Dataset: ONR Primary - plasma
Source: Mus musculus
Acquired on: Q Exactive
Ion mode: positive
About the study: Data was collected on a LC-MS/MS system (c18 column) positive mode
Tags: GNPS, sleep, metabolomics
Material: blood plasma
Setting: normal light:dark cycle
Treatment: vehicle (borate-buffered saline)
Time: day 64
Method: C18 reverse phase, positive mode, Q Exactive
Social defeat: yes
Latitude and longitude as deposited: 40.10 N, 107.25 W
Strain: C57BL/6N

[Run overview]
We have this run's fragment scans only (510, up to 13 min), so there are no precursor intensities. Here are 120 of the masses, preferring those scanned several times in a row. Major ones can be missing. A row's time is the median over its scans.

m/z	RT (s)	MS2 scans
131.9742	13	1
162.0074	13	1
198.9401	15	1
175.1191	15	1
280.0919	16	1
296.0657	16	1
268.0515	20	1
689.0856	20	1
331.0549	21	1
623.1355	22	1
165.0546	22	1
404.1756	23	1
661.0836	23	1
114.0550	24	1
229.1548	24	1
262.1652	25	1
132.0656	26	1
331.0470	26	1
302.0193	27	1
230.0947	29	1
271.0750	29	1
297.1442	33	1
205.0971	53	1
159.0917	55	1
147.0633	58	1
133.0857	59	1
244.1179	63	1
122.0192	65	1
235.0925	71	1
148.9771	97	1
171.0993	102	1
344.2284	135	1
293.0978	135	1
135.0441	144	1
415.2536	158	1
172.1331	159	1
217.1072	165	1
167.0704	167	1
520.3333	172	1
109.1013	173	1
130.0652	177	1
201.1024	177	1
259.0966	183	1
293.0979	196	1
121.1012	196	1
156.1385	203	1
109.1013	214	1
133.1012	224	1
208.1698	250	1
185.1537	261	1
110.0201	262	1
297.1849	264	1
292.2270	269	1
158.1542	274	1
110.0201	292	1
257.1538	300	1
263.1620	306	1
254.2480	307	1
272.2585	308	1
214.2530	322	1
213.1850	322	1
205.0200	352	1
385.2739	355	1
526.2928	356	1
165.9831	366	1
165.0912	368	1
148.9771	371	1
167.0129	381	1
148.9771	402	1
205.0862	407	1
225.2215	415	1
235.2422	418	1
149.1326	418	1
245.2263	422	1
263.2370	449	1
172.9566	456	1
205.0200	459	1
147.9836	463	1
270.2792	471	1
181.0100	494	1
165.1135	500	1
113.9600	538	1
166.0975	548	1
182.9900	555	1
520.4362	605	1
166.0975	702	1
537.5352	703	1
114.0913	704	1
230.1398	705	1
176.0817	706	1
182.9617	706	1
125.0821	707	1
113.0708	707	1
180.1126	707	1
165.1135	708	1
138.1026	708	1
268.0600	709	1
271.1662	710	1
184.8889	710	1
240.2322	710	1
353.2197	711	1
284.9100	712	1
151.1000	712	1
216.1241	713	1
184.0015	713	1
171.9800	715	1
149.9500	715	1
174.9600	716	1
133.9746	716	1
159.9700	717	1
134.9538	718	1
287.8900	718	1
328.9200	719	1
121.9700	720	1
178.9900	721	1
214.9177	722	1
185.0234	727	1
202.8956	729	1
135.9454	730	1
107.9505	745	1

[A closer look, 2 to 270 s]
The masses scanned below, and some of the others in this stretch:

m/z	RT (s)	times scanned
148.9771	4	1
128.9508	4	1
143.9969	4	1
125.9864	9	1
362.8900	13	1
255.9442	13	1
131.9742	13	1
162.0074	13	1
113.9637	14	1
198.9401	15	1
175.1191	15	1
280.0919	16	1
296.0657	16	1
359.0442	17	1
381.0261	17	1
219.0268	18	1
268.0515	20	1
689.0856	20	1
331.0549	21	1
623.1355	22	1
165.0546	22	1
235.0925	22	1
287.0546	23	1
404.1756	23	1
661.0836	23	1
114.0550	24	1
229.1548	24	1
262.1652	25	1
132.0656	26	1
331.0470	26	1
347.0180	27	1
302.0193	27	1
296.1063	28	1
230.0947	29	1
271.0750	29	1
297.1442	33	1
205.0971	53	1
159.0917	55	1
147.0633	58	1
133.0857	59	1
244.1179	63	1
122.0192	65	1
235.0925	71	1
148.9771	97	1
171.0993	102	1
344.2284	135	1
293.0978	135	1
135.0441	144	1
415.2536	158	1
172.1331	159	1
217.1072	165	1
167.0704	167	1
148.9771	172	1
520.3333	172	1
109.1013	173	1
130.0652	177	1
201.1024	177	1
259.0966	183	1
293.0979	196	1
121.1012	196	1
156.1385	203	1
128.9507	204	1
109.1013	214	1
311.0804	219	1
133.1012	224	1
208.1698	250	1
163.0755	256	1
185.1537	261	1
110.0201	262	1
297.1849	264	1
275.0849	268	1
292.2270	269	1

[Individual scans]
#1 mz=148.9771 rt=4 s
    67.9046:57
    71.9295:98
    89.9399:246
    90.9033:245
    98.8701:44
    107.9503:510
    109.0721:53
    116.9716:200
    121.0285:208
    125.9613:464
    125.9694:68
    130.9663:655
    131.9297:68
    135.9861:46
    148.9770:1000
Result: Reads as inorganic or metal-containing ion. (p = 0.80)

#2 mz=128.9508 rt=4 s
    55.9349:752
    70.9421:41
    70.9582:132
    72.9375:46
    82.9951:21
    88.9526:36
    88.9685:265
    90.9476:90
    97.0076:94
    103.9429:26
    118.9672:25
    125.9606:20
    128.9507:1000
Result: Reads as inorganic or metal-containing ion. (p = 0.80)

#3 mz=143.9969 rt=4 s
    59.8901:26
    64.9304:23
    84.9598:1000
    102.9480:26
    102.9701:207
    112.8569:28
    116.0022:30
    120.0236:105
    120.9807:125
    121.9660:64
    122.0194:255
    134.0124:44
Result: Reads as inorganic or metal-containing ion. (p = 0.80)

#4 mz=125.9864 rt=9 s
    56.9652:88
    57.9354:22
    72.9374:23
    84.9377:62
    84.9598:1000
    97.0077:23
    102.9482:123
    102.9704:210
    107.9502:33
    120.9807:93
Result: Reads as inorganic or metal-containing ion. (p = 0.80)

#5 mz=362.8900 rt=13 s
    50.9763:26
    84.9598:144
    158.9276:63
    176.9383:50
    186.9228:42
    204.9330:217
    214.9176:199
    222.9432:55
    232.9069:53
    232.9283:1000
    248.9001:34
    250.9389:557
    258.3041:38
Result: Reads as inorganic or metal-containing ion. (p = 0.80)

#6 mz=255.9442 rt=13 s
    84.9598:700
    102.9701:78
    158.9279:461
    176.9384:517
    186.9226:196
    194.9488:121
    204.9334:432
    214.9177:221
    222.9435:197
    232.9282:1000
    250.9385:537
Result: Reads as inorganic or metal-containing ion. (p = 0.80)

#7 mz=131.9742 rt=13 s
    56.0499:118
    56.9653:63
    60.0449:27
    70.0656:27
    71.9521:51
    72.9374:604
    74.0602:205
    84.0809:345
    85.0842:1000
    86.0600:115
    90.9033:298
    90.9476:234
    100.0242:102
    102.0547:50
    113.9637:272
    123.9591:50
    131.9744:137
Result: Reads as inorganic or metal-containing ion. (p = 0.80)

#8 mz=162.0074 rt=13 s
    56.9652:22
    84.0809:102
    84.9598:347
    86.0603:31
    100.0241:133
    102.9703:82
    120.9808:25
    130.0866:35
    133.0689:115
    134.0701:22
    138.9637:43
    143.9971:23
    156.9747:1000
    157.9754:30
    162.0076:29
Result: Reads as inorganic or metal-containing ion. (p = 0.80)

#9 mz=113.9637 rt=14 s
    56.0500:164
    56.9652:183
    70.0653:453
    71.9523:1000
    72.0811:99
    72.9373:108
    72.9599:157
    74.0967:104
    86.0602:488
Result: Probably not a sample metabolite as such: iron adduct ion, FeC2H4NO+. A better scan would help confirm this. (p = 0.95)

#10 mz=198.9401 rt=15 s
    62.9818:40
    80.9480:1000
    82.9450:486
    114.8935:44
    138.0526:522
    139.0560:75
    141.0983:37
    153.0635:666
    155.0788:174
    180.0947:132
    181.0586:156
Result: Reads as inorganic or metal-containing ion. (p = 0.80)

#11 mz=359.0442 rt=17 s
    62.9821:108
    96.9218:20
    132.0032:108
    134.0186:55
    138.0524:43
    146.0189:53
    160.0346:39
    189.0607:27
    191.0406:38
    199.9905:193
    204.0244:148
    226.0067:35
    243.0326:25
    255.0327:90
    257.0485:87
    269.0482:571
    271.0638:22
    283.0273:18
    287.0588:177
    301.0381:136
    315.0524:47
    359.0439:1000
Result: Ranked ion formulas (unconfirmed): C15H11N4O5S+ 0.51. If right, neutral C15H10N4O5S, [M+H]+. Under C15H11N4O5S+: peaks explained: 301.0381 C13H9N4O3S+, 287.0588 C13H11N4O2S+, 269.0482 C13H9N4OS+, 257.0485 C12H9N4OS+, 146.0189 C3H4N3O4+. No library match.

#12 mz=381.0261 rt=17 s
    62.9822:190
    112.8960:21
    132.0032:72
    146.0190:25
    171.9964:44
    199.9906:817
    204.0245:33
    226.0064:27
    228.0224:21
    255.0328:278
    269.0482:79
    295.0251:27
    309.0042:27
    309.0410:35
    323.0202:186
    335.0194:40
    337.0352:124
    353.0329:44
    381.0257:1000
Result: Ion formula probably C14H10ClF4N2O4+. (p = 0.64).
Peaks:
  381.0257 precursor
  337.0352 C13H10ClF4N2O2+ (loss of CO2)
  335.0194 C13H8ClF4N2O2+ (loss of CH2O2)
  323.0202 C12H8ClF4N2O2+ (loss of C2H2O2)
  309.0410 C12H10ClF4N2O+ (loss of C2O3)
  255.0328 C11H9ClFN2O2+ (loss of C3HF3O2)
Possible structures for C14H9ClF4N2O4 [M+H]+ (probability):
  23% flufenpyr, Cc1c(C(F)(F)F)cnn(-c2cc(OCC(=O)O)c(Cl)cc2F)c1=O
  77% something else

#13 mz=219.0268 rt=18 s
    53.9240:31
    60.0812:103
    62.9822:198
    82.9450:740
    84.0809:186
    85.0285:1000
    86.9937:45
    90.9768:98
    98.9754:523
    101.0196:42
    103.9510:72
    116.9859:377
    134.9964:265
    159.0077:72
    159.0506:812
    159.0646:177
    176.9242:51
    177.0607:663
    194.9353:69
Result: Small ions: 85.0285 C4H5O2+. Possible markers: 85.0285 (the acylcarnitine marker). Formula: undetermined. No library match.

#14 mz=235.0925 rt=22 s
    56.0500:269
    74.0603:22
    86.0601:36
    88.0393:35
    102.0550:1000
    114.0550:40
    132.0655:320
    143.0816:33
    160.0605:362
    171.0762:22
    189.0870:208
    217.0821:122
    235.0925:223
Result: Likely Ethylenediaminetriacetic acid, O=C(O)CNCCN(CC(=O)O)CC(=O)O (C8H14N2O6, [M+H]+). (p = 0.71).
Peaks:
  235.0925 precursor
  217.0821 C8H13N2O5+ (loss of H2O)
  189.0870 C7H13N2O4+ (loss of CH2O2)
  160.0605 C6H10NO4+ (*CCN(CC(=O)O)CC(=O)O)
  132.0655 C5H10NO3+ (loss of C3H5NO3)
  114.0550 C5H8NO2+ (loss of C3H7NO4)
  102.0550 C4H8NO2+ (*CCNCC(=O)O)
  56.0500 C3H6N+ (loss of C5H9NO6)
Possible structures for C8H14N2O6 [M+H]+ (probability):
  71% Ethylenediaminetriacetic acid, O=C(O)CNCCN(CC(=O)O)CC(=O)O
  29% something else

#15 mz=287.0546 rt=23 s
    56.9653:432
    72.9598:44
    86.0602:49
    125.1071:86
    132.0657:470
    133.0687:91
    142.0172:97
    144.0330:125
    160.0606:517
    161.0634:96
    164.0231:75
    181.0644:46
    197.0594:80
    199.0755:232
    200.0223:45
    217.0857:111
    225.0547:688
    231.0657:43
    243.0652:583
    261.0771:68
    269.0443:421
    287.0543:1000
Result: Neutral losses: H2O to 269.0443, CO2 to 243.0652. Small ions: 160.0606 C6H10NO4+, 132.0657 C5H10NO3+, 86.0602 C4H8NO+. Ranked ion formulas (unconfirmed): C7H15N2O8S+ 0.16. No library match.

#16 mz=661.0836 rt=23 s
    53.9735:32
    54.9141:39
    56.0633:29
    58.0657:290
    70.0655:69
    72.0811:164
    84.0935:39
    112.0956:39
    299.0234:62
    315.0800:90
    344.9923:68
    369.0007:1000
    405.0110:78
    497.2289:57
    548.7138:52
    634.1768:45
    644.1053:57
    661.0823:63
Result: Small ions: 72.0811 C4H10N+, 70.0655 C4H8N+, 58.0657 C3H8N+. Ranked ion formulas (unconfirmed): C20H25N2O23+ 0.11. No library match.

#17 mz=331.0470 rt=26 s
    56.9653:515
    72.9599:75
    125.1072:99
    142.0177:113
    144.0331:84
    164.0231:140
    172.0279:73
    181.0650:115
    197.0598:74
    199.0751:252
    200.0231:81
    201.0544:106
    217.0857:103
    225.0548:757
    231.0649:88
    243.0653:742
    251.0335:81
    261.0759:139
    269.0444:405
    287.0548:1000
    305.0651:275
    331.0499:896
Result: Probably not a sample metabolite as such: calcium adduct ion, CaC15H15O6+. (p = 0.77)

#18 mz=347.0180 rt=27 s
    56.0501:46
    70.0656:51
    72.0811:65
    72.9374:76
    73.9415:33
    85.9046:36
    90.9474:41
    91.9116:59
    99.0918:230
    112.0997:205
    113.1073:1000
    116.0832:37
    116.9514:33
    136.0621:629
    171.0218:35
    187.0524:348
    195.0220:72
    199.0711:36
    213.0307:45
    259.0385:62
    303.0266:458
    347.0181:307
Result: Probably not a sample metabolite as such: iron adduct ion, FeC10H15N2O8+. A better scan would help confirm this. (p = 0.64)

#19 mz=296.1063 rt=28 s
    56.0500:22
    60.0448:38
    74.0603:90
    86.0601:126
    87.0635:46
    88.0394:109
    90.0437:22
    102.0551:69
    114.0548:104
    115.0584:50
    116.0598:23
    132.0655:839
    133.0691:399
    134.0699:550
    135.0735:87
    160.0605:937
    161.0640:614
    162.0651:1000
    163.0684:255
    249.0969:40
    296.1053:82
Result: Small ions: 132.0655 C5H10NO3+, 114.0548 C5H8NO2+, 102.0551 C4H8NO2+, 88.0394 C3H6NO2+, 86.0601 C4H8NO+, 74.0603 C3H8NO+. Formula: undetermined. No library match.

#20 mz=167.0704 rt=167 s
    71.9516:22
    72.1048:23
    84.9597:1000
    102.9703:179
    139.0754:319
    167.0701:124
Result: Ion formula probably C9H11O3+. Some main peaks are unassigned, so the spectrum may be mixed.

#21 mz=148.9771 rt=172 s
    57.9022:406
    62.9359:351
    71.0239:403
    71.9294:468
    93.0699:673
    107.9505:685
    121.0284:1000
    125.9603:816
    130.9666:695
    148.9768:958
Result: Reads as inorganic or metal-containing ion. (p = 0.80)

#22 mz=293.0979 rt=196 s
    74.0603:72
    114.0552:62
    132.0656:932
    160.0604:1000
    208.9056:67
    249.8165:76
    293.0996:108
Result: Likely EDTA, O=C(O)CN(CCN(CC(=O)O)CC(=O)O)CC(=O)O or a close isomer (C10H16N2O8, [M+H]+). (p = 0.84).
Peaks:
  293.0996 precursor
  160.0604 C6H10NO4+ (loss of C4H7NO4)
  132.0656 C5H10NO3+ (loss of C5H7NO5)
  114.0552 C5H8NO2+ (loss of C5H9NO6)
  74.0603 C3H8NO+
Possible structures for C10H16N2O8 [M+H]+ (probability):
  47% EDTA, O=C(O)CN(CCN(CC(=O)O)CC(=O)O)CC(=O)O
  53% something else

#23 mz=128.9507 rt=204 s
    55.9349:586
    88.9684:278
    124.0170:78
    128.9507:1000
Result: Reads as inorganic or metal-containing ion. A better scan would help confirm this. (p = 0.78)

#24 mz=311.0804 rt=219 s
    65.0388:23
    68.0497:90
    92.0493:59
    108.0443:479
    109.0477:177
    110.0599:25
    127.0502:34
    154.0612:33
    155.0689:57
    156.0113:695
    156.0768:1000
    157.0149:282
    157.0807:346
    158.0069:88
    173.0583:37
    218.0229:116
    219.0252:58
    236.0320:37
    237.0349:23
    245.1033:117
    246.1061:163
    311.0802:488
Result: Likely Sulfadimethoxine, COc1cc(NS(=O)(=O)c2ccc(N)cc2)nc(OC)n1 (C12H14N4O4S, [M+H]+). (p = 0.79). Likely class: Benzene and substituted derivatives.
Peaks:
  311.0802 precursor
  245.1033 C12H13N4O2+ (loss of H2O2S)
  218.0229 C6H8N3O4S+ (*S(=O)(=O)Nc1cc(OC)nc(OC)n1)
  156.0768 C6H10N3O2+ (*Nc1cc(OC)nc(OC)n1)
  156.0113 C6H6NO2S+ (*S(=O)(=O)c1ccc(N)cc1)
  108.0443 C6H6NO+
  92.0493 C6H6N+ (*c1ccc(N)cc1)
  68.0497 C4H6N+
Possible structures for C12H14N4O4S [M+H]+ (probability):
  79% Sulfadimethoxine, COc1cc(NS(=O)(=O)c2ccc(N)cc2)nc(OC)n1
  9% sulphamoprine, COc1cc(OC)nc(NS(=O)(=O)c2ccc(N)cc2)n1
  5% Sulfadoxine, COc1ncnc(NS(=O)(=O)c2ccc(N)cc2)c1OC
  7% something else

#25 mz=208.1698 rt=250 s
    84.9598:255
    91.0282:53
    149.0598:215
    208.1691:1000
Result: Ion formula probably C13H22NO+. Another ion of the same compound would help confirm this.

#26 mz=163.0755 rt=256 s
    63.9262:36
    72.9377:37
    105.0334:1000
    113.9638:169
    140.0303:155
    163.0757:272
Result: C10H11O2+; most likely C10H10O2 as [M+H]+. No structure assigned. (p = 0.89).
Peaks:
  163.0757 precursor
  105.0334 C7H5O+ (loss of C3H6O)
Possible structures for C10H10O2 [M+H]+ (probability):
  22% 1-hexa-1,3,5-triynoxybutan-2-ol, C#CC#CC#COCC(O)CC
  14% Allyl benzoate, C=CCOC(=O)c1ccccc1
  12% Benzoylacetone, CC(=O)CC(=O)c1ccccc1
  52% something else

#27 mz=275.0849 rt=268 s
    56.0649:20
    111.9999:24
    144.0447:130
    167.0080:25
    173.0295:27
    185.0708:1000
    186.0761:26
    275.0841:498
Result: Ranked ion formulas (unconfirmed): C14H15N2O2S+ 0.89. If right, neutral C14H14N2O2S, [M+H]+. Under C14H15N2O2S+: assigned product ions: 185.0708 C11H9N2O+, 144.0447 C9H6NO+. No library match.

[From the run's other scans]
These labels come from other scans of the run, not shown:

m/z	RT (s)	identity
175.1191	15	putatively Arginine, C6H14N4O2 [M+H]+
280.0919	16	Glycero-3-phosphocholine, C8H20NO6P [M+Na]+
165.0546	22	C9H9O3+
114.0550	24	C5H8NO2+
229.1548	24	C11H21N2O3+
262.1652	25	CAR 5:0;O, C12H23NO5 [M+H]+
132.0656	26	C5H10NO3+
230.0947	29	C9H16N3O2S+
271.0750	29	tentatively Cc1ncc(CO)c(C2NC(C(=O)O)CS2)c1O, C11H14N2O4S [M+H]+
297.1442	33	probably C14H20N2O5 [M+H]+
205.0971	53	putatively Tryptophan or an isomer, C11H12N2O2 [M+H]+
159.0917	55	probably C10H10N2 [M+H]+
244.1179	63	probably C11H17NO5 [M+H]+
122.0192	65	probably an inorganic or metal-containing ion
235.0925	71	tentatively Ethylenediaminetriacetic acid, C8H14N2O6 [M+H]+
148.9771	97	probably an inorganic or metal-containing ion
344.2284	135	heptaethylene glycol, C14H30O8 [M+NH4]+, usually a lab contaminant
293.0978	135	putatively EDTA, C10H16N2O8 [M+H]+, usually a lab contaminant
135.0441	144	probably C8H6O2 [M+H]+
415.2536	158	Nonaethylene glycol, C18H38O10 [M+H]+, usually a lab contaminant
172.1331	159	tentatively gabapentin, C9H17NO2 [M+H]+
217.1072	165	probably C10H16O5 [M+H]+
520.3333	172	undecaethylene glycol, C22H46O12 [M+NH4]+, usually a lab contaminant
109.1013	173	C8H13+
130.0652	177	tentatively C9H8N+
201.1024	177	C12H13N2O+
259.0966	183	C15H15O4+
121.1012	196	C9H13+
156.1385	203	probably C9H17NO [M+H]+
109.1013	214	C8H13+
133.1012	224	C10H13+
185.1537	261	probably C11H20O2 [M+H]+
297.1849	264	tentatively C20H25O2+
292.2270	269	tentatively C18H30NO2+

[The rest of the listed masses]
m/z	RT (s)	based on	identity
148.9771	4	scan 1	probably an inorganic or metal-containing ion
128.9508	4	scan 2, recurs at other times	probably an inorganic or metal-containing ion (perhaps background, or a peak's tail)
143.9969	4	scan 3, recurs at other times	probably an inorganic or metal-containing ion (perhaps background, or a peak's tail)
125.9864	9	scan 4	probably an inorganic or metal-containing ion
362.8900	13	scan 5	probably an inorganic or metal-containing ion
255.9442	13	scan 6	probably an inorganic or metal-containing ion
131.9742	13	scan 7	probably an inorganic or metal-containing ion
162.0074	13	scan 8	probably an inorganic or metal-containing ion
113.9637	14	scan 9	probably an iron adduct ion
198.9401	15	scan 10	probably an inorganic or metal-containing ion
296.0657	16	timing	probably [M+K]+ of the molecule that gives 280.0919 (Glycero-3-phosphocholine)
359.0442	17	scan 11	not assigned
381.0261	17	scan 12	tentatively C14H10ClF4N2O4+
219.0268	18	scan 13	not assigned
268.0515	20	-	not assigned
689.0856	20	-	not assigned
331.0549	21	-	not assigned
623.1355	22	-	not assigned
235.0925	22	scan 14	likely Ethylenediaminetriacetic acid, C8H14N2O6 [M+H]+
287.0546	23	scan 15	not assigned
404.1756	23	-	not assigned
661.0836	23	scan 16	not assigned
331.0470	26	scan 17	probably a calcium adduct ion
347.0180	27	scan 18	probably an iron adduct ion
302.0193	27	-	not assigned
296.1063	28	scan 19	not assigned
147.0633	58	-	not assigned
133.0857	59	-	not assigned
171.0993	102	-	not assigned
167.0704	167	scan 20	tentatively C9H11O3+ (the spectrum may be mixed)
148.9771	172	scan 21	probably an inorganic or metal-containing ion
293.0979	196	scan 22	likely EDTA or an isomer, C10H16N2O8 [M+H]+, usually a lab contaminant
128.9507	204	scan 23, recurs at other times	probably an inorganic or metal-containing ion (perhaps background, or a peak's tail)
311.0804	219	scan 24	likely Sulfadimethoxine, C12H14N4O4S [M+H]+, often an added standard
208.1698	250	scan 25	tentatively C13H22NO+
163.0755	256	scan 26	probably C10H10O2 [M+H]+
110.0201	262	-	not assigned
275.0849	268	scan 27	not assigned

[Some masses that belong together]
- At 16 s, 2 masses probably come from one molecule, Glycero-3-phosphocholine (C8H20NO6P): 280.0919 [M+Na]+ and 296.0657 [M+K]+.